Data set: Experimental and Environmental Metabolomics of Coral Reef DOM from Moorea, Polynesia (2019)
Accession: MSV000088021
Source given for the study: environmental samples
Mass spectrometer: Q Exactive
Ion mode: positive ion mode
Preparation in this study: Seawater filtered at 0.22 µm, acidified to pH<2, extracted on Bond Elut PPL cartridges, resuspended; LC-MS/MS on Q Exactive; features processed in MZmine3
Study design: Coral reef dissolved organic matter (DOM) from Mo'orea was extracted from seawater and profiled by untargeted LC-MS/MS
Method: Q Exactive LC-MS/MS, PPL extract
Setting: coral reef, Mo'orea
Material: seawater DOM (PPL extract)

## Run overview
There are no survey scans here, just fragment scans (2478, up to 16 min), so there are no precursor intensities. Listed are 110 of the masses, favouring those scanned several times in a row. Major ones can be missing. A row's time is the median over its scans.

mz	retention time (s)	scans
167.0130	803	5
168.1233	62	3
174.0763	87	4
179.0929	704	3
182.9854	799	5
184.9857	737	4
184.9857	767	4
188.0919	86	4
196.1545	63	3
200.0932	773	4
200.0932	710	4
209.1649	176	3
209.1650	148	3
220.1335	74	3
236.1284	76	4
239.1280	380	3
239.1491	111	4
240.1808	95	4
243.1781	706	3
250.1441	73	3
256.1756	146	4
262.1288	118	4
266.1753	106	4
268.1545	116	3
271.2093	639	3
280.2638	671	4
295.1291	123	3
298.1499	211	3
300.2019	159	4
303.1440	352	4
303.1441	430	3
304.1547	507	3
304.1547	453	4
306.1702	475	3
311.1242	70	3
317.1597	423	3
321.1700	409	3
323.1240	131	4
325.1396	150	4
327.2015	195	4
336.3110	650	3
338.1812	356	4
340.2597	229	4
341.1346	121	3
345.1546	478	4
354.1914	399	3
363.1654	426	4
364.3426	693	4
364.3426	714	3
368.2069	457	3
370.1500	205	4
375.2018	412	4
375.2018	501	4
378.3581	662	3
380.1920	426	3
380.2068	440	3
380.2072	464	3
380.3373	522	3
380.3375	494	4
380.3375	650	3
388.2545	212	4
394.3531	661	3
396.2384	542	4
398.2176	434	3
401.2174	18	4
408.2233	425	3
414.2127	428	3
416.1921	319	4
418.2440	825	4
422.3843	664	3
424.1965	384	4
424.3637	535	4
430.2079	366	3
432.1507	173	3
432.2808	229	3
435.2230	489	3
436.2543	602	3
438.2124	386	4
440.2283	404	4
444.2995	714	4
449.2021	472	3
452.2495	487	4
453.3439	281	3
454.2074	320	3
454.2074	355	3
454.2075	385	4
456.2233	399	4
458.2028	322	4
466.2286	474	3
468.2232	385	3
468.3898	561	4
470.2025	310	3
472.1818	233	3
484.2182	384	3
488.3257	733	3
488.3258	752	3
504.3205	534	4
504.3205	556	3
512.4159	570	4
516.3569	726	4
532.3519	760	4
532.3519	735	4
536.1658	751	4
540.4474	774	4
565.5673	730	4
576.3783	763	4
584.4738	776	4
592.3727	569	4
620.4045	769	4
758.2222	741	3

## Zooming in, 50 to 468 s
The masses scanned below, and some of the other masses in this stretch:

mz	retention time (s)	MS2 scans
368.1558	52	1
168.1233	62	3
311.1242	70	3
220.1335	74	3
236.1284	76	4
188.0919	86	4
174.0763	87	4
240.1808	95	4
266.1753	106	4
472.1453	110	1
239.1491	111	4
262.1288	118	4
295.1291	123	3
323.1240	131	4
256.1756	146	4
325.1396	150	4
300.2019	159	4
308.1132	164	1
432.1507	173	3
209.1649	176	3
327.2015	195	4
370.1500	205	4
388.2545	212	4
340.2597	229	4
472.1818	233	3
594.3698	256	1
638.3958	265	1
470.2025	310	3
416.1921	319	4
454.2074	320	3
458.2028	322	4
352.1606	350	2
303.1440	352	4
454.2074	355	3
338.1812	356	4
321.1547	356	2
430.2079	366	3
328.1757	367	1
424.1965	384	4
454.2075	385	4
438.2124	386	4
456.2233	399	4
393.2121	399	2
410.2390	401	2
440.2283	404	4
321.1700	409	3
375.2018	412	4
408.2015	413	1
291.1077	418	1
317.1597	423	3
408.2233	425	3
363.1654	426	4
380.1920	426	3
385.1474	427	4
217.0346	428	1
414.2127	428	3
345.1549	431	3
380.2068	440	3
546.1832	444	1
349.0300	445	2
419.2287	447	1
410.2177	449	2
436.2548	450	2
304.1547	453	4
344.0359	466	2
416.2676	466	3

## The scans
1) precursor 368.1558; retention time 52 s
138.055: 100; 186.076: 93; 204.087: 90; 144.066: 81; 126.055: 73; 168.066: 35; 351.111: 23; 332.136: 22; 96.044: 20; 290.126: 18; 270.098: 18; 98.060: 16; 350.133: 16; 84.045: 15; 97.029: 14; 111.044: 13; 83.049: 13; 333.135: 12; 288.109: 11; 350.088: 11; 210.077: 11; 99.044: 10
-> Likely formula C14H25NO10 ([M+H]+, ion C14H26NO10+). Estimated probability 0.96.
Annotated peaks:
- 83.049 C5H7O+
- 84.045 C4H6NO+
- 96.044 C5H6NO+
- 97.029 C5H5O2+
- 98.060 C5H8NO+
- 99.044 C5H7O2+
- 111.044 C6H7O2+
- 126.055 C6H8NO2+
- 138.055 C7H8NO2+
- 144.066 C6H10NO3+
- 168.066 C8H10NO3+
- 186.076 C8H12NO4+
- 204.087 C8H14NO5+
- 270.098 C12H16NO6+

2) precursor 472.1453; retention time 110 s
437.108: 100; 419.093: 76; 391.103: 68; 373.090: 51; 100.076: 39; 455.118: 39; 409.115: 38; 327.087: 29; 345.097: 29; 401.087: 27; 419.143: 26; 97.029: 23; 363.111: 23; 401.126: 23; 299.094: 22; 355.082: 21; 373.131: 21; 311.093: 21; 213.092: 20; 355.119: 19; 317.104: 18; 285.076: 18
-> Ion formula C20H26NO12+; adduct and structure open. Estimated probability 0.97.
Annotated peaks:
- 97.029 C5H5O2+
- 213.092 C14H13O2+
- 311.093 C18H15O5+
- 327.087 C18H15O6+
- 345.097 C18H17O7+
- 355.082 C19H15O7+
- 391.103 C19H19O9+
- 401.087 C20H17O9+
- 409.115 C19H21O10+ (CH5NO2 lost)
- 419.143 C17H25NO11+•
- 437.108 C20H21O11+ (H2O + NH3 lost)
- 455.118 C20H23O12+ (NH3 lost)

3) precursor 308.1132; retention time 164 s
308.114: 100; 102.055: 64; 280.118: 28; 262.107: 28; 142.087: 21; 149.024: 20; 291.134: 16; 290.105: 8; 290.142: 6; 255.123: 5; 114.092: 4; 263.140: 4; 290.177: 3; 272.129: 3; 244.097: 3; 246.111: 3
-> Ion formula C15H18NO6+; adduct and structure open. Estimated probability 0.99.
Annotated peaks:
- 102.055 C4H8NO2+
- 114.092 C6H12NO+
- 142.087 C7H12NO2+
- 149.024 C8H5O3+
- 244.097 C14H14NO3+ (CH2O2 + H2O lost)
- 262.107 C14H16NO4+ (CH2O2 lost)
- 280.118 C14H18NO5+ (CO lost)
- 308.114 C15H18NO6+ (precursor)

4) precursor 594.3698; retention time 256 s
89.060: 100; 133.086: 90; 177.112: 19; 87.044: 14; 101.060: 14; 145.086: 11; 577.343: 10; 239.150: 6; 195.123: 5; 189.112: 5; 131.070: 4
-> Likely formula C25H52O14 ([M+NH4]+, ion C25H56NO14+). Estimated probability 0.95. Likely class: Glycerolipids.
Annotated peaks:
- 87.044 C4H7O2+
- 89.060 C4H9O2+
- 101.060 C5H9O2+
- 131.070 C6H11O3+
- 133.086 C6H13O3+
- 145.086 C7H13O3+
- 177.112 C8H17O4+
- 189.112 C9H17O4+
- 195.123 C8H19O5+
- 239.150 C10H23O6+
- 577.343 C25H53O14+ (NH3 lost)
Structure candidates for C25H52O14 [M+NH4]+, most likely first:
- OCCOCCOCCOCCOCCOCCOCC(O)COCCOCCOCCOCCOCCO (in silico), p=0.07
- OCCOCCOCCOCCOCCOCCOCCOCCOCCOCCOCCOCC(O)CO (in silico), p=0.05
- COC(O)COCCOCCOCCOCCOCCOCCOCCOCCOCCOCCOCCO, p=0.04
- OCCOCCOCCOCCOCCOCCOCCOCC(O)COCCOCCOCCOCCO (in silico), p=0.03
- something else, p=0.81

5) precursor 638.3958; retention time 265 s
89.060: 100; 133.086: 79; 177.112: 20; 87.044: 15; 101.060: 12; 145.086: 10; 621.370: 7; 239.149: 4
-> Level 3: related to the [M+NH4]+ ion of HO-PEG13-OH, OCCOCCOCCOCCOCCOCCOCCOCCOCCOCCOCCOCCOCCO, with +CH2O (+30.0106 Da). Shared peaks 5, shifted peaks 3. Likely C27H56O15, observed as [M+NH4]+. The formula is firmer than the structure.
Annotated peaks:
- 87.044 C4H7O2+
- 89.060 C4H9O2+
- 133.086 C6H13O3+
- 177.112 C8H17O4+

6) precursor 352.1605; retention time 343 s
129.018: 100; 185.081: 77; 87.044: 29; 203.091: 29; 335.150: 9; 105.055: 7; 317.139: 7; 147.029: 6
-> Likely formula C14H22O9 ([M+NH4]+, ion C14H26NO9+). Estimated probability 0.98. Likely class: Carboxylic acids and derivatives.
Annotated peaks:
- 87.044 C4H7O2+
- 105.055 C4H9O3+
- 129.018 C5H5O4+
- 147.029 C5H7O5+
- 185.081 C9H13O4+
- 203.091 C9H15O5+

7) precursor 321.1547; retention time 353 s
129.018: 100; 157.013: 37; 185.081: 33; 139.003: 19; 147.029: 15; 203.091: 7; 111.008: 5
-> Likely formula C14H24O8 ([M+H]+, ion C14H25O8+). Estimated probability 1.00. Likely class: Carboxylic acids and derivatives.
Annotated peaks:
- 111.008 C5H3O3+
- 129.018 C5H5O4+
- 147.029 C5H7O5+
- 157.013 C6H5O5+
- 185.081 C9H13O4+
- 203.091 C9H15O5+

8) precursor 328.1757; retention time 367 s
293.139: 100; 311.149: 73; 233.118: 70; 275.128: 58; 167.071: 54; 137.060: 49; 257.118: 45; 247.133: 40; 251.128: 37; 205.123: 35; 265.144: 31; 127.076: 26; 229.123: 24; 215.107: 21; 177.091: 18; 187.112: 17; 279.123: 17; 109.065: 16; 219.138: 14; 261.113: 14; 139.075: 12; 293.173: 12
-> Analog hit: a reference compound | C=C1C(=O)OC2C1CCC(C)C1(CCC(=O)O1)C2(C)O | [M+NH4]+ | delta +30.0106 | +CH2O. 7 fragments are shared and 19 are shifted. Formula C16H22O6, [M+NH4]+. The scaffold is a hypothesis.
Annotated peaks:
- 137.060 C8H9O2+
- 177.091 C11H13O2+
- 187.112 C13H15O+
- 205.123 C13H17O2+
- 215.107 C14H15O2+
- 219.138 C14H19O2+
- 229.123 C15H17O2+
- 233.118 C14H17O3+
- 247.133 C15H19O3+
- 251.128 C14H19O4+ (C2H7NO2 lost)
- 257.118 C16H17O3+
- 265.144 C15H21O4+ (CH5NO2 lost)
- 275.128 C16H19O4+ (2 H2O + NH3 lost)
- 293.139 C16H21O5+ (H2O + NH3 lost)
- 311.149 C16H23O6+ (NH3 lost)

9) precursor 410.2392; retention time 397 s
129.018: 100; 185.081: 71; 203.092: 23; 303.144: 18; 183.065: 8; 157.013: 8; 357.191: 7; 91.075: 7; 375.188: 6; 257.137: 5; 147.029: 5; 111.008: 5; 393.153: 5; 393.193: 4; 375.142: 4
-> Likely formula C18H32O9 ([M+NH4]+, ion C18H36NO9+). Estimated probability 0.99. Likely class: Carboxylic acids and derivatives.
Annotated peaks:
- 91.075 C4H11O2+
- 111.008 C5H3O3+
- 129.018 C5H5O4+
- 147.029 C5H7O5+
- 157.013 C6H5O5+
- 183.065 C9H11O4+
- 185.081 C9H13O4+
- 203.092 C9H15O5+
- 357.191 C18H29O7+ (2 H2O + NH3 lost)

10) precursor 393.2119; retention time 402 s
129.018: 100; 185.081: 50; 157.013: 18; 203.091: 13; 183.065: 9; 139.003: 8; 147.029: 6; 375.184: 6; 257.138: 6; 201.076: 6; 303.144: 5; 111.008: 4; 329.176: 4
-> Appears at about the same time as scan 9, and the two masses fit one molecule, C18H32O9, as [M+NH4]+ there and [M+H]+ here. That would make the ion C18H33O9+.
Annotated peaks:
- 111.008 C5H3O3+
- 129.018 C5H5O4+
- 147.029 C5H7O5+
- 157.013 C6H5O5+
- 183.065 C9H11O4+
- 185.081 C9H13O4+
- 201.076 C9H13O5+
- 203.091 C9H15O5+
- 303.144 C14H23O7+ (C4H10O2 lost)

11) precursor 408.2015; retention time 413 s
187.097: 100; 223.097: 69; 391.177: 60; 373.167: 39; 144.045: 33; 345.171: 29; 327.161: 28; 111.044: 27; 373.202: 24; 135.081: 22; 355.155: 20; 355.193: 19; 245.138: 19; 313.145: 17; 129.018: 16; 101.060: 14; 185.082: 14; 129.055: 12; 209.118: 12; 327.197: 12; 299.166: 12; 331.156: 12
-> Ion formula C21H30NO7+; adduct and structure open. Estimated probability 1.00.
Annotated peaks:
- 101.060 C5H9O2+
- 111.044 C6H7O2+
- 129.018 C5H5O4+
- 129.055 C6H9O3+
- 135.081 C9H11O+
- 185.082 C9H13O4+
- 187.097 C9H15O4+
- 209.118 C12H17O3+
- 223.097 C12H15O4+
- 245.138 C12H21O5+
- 313.145 C19H21O4+
- 327.161 C20H23O4+
- 345.171 C20H25O5+ (CH5NO2 lost)
- 355.155 C21H23O5+ (2 H2O + NH3 lost)
- 391.177 C21H27O7+ (NH3 lost)

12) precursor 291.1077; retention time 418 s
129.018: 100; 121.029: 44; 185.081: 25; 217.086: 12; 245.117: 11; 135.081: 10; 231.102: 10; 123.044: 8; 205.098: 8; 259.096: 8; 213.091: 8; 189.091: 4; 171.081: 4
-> Likely formula C12H18O8 ([M+H]+, ion C12H19O8+). Estimated probability 0.97. Likely class: Carboxylic acids and derivatives.
Annotated peaks:
- 121.029 C7H5O2+
- 123.044 C7H7O2+
- 129.018 C5H5O4+
- 135.081 C9H11O+
- 185.081 C9H13O4+

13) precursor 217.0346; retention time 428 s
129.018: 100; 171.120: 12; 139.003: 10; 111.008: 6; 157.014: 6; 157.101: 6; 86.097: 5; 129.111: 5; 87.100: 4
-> Low-mass fragments fit 157.014 C6H5O5+, 129.018 C5H5O4+, 111.008 C5H3O3+. Formula candidates: C8H9O7+, score 0.23.

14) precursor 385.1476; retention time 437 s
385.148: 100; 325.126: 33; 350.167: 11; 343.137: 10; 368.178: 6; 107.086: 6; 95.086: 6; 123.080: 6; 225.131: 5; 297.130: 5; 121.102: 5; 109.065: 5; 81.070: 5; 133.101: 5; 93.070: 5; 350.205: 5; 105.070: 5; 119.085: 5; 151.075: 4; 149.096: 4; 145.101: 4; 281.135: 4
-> Best ion formula, uncertain: C16H26NaO9+. Estimated probability 0.53.
Annotated peaks:
- 81.070 C6H9+
- 93.070 C7H9+
- 95.086 C7H11+
- 105.070 C8H9+
- 107.086 C8H11+
- 109.065 C7H9O+
- 119.085 C9H11+
- 121.102 C9H13+
- 123.080 C8H11O+
- 133.101 C10H13+
- 145.101 C11H13+
- 149.096 C10H13O+
- 151.075 C9H11O2+
- 325.126 C14H22NaO7+ (C2H4O2 lost)
- 343.137 C14H24NaO8+ (C2H2O lost)
- 385.148 C16H26NaO9+ (precursor)

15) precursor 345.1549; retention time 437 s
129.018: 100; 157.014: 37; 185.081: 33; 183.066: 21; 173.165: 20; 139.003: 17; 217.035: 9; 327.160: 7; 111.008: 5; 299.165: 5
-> Best ion formula, uncertain: C16H25O8+. Estimated probability 0.84.
Annotated peaks:
- 111.008 C5H3O3+
- 129.018 C5H5O4+
- 157.014 C6H5O5+
- 183.066 C9H11O4+
- 185.081 C9H13O4+
- 217.035 C8H9O7+

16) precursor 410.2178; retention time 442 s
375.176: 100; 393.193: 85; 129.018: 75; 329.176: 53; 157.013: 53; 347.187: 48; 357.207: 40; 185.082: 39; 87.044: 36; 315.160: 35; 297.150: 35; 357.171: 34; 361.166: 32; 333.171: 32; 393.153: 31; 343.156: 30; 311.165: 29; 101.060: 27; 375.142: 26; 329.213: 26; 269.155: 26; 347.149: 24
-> Likely formula C21H28O7 ([M+NH4]+, ion C21H32NO7+). Estimated probability 0.93.
Annotated peaks:
- 87.044 C4H7O2+
- 101.060 C5H9O2+
- 129.018 C5H5O4+
- 157.013 C6H5O5+
- 185.082 C9H13O4+
- 269.155 C18H21O2+
- 311.165 C20H23O3+
- 315.160 C19H23O4+
- 329.176 C20H25O4+
- 347.149 C19H23O6+
- 357.171 C21H25O5+ (2 H2O + NH3 lost)

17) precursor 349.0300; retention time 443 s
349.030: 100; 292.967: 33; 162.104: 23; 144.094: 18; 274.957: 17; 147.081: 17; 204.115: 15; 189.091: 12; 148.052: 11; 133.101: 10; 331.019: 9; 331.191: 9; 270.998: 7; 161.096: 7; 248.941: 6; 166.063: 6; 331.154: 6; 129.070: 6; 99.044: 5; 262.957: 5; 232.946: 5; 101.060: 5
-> Mass differences fit H2O to 331.019, C4H8 to 292.967. Low-mass fragments fit 133.101 C10H13+, 129.070 C10H9+, 101.060 C5H9O2+, 99.044 C5H7O2+. Formula candidates: C14H14BrN4O2+, score 0.45; C17H14ClO4S+, score 0.43.

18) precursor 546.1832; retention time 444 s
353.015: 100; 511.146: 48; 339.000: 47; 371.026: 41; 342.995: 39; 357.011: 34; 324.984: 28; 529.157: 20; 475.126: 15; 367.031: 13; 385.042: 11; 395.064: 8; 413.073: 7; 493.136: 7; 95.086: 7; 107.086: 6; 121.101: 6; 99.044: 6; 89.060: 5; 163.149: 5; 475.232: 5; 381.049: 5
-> Mass differences fit NH3 to 529.157, H2O + NH3 to 511.146. Low-mass fragments fit 163.149 C12H19+, 121.101 C9H13+, 107.086 C8H11+, 99.044 C5H7O2+, 95.086 C7H11+, 89.060 C4H9O2+.

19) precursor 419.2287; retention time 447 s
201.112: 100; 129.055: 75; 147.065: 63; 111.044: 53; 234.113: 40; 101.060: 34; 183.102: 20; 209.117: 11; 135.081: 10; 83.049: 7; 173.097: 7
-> [M+H]+ of C20H34O9; best candidate, uncertain: (AA-BD)2 linear, O=C(O)CCCCC(=O)OCCCCOC(=O)CCCCC(=O)OCCCCO. Estimated probability 0.60. Likely class: Hydroxy acids and derivatives.
Annotated peaks:
- 83.049 C5H7O+
- 101.060 C5H9O2+
- 111.044 C6H7O2+
- 129.055 C6H9O3+
- 135.081 C9H11O+
- 147.065 C6H11O4+
- 173.097 C12H13O+
- 183.102 C10H15O3+
- 201.112 C10H17O4+
- 209.117 C12H17O3+
Structure candidates for C20H34O9 [M+H]+, most likely first:
- (AA-BD)2 linear, O=C(O)CCCCC(=O)OCCCCOC(=O)CCCCC(=O)OCCCCO, p=0.60
- something else, p=0.40

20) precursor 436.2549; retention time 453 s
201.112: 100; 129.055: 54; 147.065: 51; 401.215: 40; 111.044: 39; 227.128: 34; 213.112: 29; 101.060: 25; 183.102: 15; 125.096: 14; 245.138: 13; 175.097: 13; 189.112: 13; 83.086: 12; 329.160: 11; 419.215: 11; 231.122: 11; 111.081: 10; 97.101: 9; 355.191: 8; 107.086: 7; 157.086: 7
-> Comes out with scan 19, and together they fit one molecule, C20H34O9, as [M+H]+ there and [M+NH4]+ here. [M+NH4]+ of C20H34O9; best candidate, uncertain: (AA-BD)2 linear, O=C(O)CCCCC(=O)OCCCCOC(=O)CCCCC(=O)OCCCCO. Estimated probability 0.59.
Annotated peaks:
- 83.086 C6H11+
- 97.101 C7H13+
- 101.060 C5H9O2+
- 107.086 C8H11+
- 111.044 C6H7O2+
- 111.081 C7H11O+
- 125.096 C8H13O+
- 129.055 C6H9O3+
- 147.065 C6H11O4+
- 157.086 C8H13O3+
- 175.097 C8H15O4+
- 183.102 C10H15O3+
- 189.112 C9H17O4+
- 201.112 C10H17O4+
- 213.112 C11H17O4+
- 227.128 C12H19O4+
- 231.122 C11H19O5+
- 245.138 C12H21O5+
Structure candidates for C20H34O9 [M+NH4]+, most likely first:
- (AA-BD)2 linear, O=C(O)CCCCC(=O)OCCCCOC(=O)CCCCC(=O)OCCCCO, p=0.59
- something else, p=0.41

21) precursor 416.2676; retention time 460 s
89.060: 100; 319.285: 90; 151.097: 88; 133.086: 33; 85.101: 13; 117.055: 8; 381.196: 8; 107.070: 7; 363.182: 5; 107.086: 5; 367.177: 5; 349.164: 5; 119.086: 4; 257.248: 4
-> Tentatively 2-[2-(2-dodecoxyethoxy)ethoxy]ethyl hydrogen sulfate, CCCCCCCCCCCCOCCOCCOCCOS(=O)(=O)O or a related isomer (C18H38O7S, [M+NH4]+). Estimated probability 0.51. Likely class: Organic sulfuric acids and derivatives.
Annotated peaks:
- 85.101 C6H13+
- 89.060 C4H9O2+
- 107.070 C4H11O3+
- 107.086 C8H11+
- 117.055 C5H9O3+
- 119.086 C9H11+
- 133.086 C6H13O3+
- 151.097 C6H15O4+
- 257.248 C16H33O2+
- 319.285 C18H39O4+ (H3NO3S lost)
Structure candidates for C18H38O7S [M+NH4]+, most likely first:
- 2-[2-(2-dodecoxyethoxy)ethoxy]ethyl hydrogen sulfate, CCCCCCCCCCCCOCCOCCOCCOS(=O)(=O)O, p=0.34
- something else, p=0.66

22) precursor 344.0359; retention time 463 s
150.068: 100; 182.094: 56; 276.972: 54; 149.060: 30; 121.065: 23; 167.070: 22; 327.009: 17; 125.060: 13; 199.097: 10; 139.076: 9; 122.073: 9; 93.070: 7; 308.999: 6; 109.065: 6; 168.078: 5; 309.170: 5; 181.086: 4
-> Mass differences fit NH3 to 327.009. Low-mass fragments fit 139.076 C8H11O2+, 125.060 C7H9O2+, 121.065 C8H9O+, 109.065 C7H9O+, 93.070 C7H9+. Formula candidates: C14H15ClNO5S+, score 0.37.

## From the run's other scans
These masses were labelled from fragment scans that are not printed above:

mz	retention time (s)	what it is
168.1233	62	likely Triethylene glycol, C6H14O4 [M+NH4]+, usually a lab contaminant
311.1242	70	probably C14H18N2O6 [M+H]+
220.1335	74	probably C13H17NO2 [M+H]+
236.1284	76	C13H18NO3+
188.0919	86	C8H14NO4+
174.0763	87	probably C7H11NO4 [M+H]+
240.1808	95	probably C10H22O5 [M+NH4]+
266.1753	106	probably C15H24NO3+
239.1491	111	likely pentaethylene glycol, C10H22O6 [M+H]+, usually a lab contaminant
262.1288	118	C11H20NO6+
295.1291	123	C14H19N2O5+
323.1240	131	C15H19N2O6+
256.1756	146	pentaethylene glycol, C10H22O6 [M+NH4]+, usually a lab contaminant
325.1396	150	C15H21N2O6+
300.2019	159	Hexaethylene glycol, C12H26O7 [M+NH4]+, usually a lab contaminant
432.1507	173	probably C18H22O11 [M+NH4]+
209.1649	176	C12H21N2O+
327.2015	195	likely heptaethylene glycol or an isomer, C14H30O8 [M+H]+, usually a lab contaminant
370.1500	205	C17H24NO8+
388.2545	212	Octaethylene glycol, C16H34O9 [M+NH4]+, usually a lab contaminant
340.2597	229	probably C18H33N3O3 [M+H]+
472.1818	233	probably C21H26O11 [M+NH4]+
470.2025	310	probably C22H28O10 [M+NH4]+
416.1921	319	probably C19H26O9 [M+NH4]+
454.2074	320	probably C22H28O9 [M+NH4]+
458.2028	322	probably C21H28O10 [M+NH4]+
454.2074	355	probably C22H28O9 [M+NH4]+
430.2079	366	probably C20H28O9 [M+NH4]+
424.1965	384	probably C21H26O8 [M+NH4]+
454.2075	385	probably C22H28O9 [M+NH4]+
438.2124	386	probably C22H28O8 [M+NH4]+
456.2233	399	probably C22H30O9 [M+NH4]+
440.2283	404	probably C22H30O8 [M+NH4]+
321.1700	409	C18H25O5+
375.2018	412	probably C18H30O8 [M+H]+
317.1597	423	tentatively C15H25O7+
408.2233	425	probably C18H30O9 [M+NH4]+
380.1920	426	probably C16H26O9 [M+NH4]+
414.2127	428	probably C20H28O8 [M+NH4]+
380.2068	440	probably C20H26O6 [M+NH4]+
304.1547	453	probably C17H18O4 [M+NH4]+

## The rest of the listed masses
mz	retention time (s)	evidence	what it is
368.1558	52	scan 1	probably C14H25NO10 [M+H]+
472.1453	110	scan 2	C20H26NO12+
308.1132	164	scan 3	C15H18NO6+
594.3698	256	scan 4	probably C25H52O14 [M+NH4]+
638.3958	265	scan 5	probably C27H56O15 [M+NH4]+
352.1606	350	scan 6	probably C14H22O9 [M+NH4]+
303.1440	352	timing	probably [M+H-H2O]+ of the molecule that gives 321.1547 (C14H24O8)
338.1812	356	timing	probably [M+NH4]+ of the molecule that gives 321.1547 (C14H24O8)
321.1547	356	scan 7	probably C14H24O8 [M+H]+
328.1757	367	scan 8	probably C16H22O6 [M+NH4]+
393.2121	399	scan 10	probably C18H32O9 [M+H]+
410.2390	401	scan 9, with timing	probably [M+NH4]+ of the molecule that gives 393.2121 (C18H32O9)
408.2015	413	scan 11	C21H30NO7+
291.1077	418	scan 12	probably C12H18O8 [M+H]+
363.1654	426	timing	probably [M+H]+ of the molecule that gives 380.1920 (C16H26O9)
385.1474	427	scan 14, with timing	probably [M+Na]+ of the molecule that gives 380.1920 (C16H26O9)
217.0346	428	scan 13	unlabelled
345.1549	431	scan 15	tentatively C16H25O8+
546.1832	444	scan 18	unlabelled
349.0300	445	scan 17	unlabelled
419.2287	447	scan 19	tentatively (AA-BD)2 linear, C20H34O9 [M+H]+, usually a lab contaminant
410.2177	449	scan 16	probably C21H28O7 [M+NH4]+
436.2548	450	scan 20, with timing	probably [M+NH4]+ of the molecule that gives 419.2287 (tentatively (AA-BD)2 linear), usually a lab contaminant
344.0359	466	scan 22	unlabelled
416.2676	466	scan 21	tentatively 2-[2-(2-dodecoxyethoxy)ethoxy]ethyl hydrogen sulfate or an isomer, C18H38O7S [M+NH4]+, usually a lab contaminant

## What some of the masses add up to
- At 356 s, 3 masses probably come from one molecule, C14H24O8: 321.1547 [M+H]+, 338.1812 [M+NH4]+ and 303.1440 [M+H-H2O]+.
- At 399 s, 2 masses probably come from one molecule, C18H32O9: 393.2121 [M+H]+ and 410.2390 [M+NH4]+.
- At 426 s, 3 masses probably come from one molecule, C16H26O9: 380.1920 [M+NH4]+, 363.1654 [M+H]+ and 385.1474 [M+Na]+.
- At 447 s, 2 masses probably come from one molecule, tentatively (AA-BD)2 linear (C20H34O9), usually a lab contaminant: 419.2287 [M+H]+ and 436.2548 [M+NH4]+.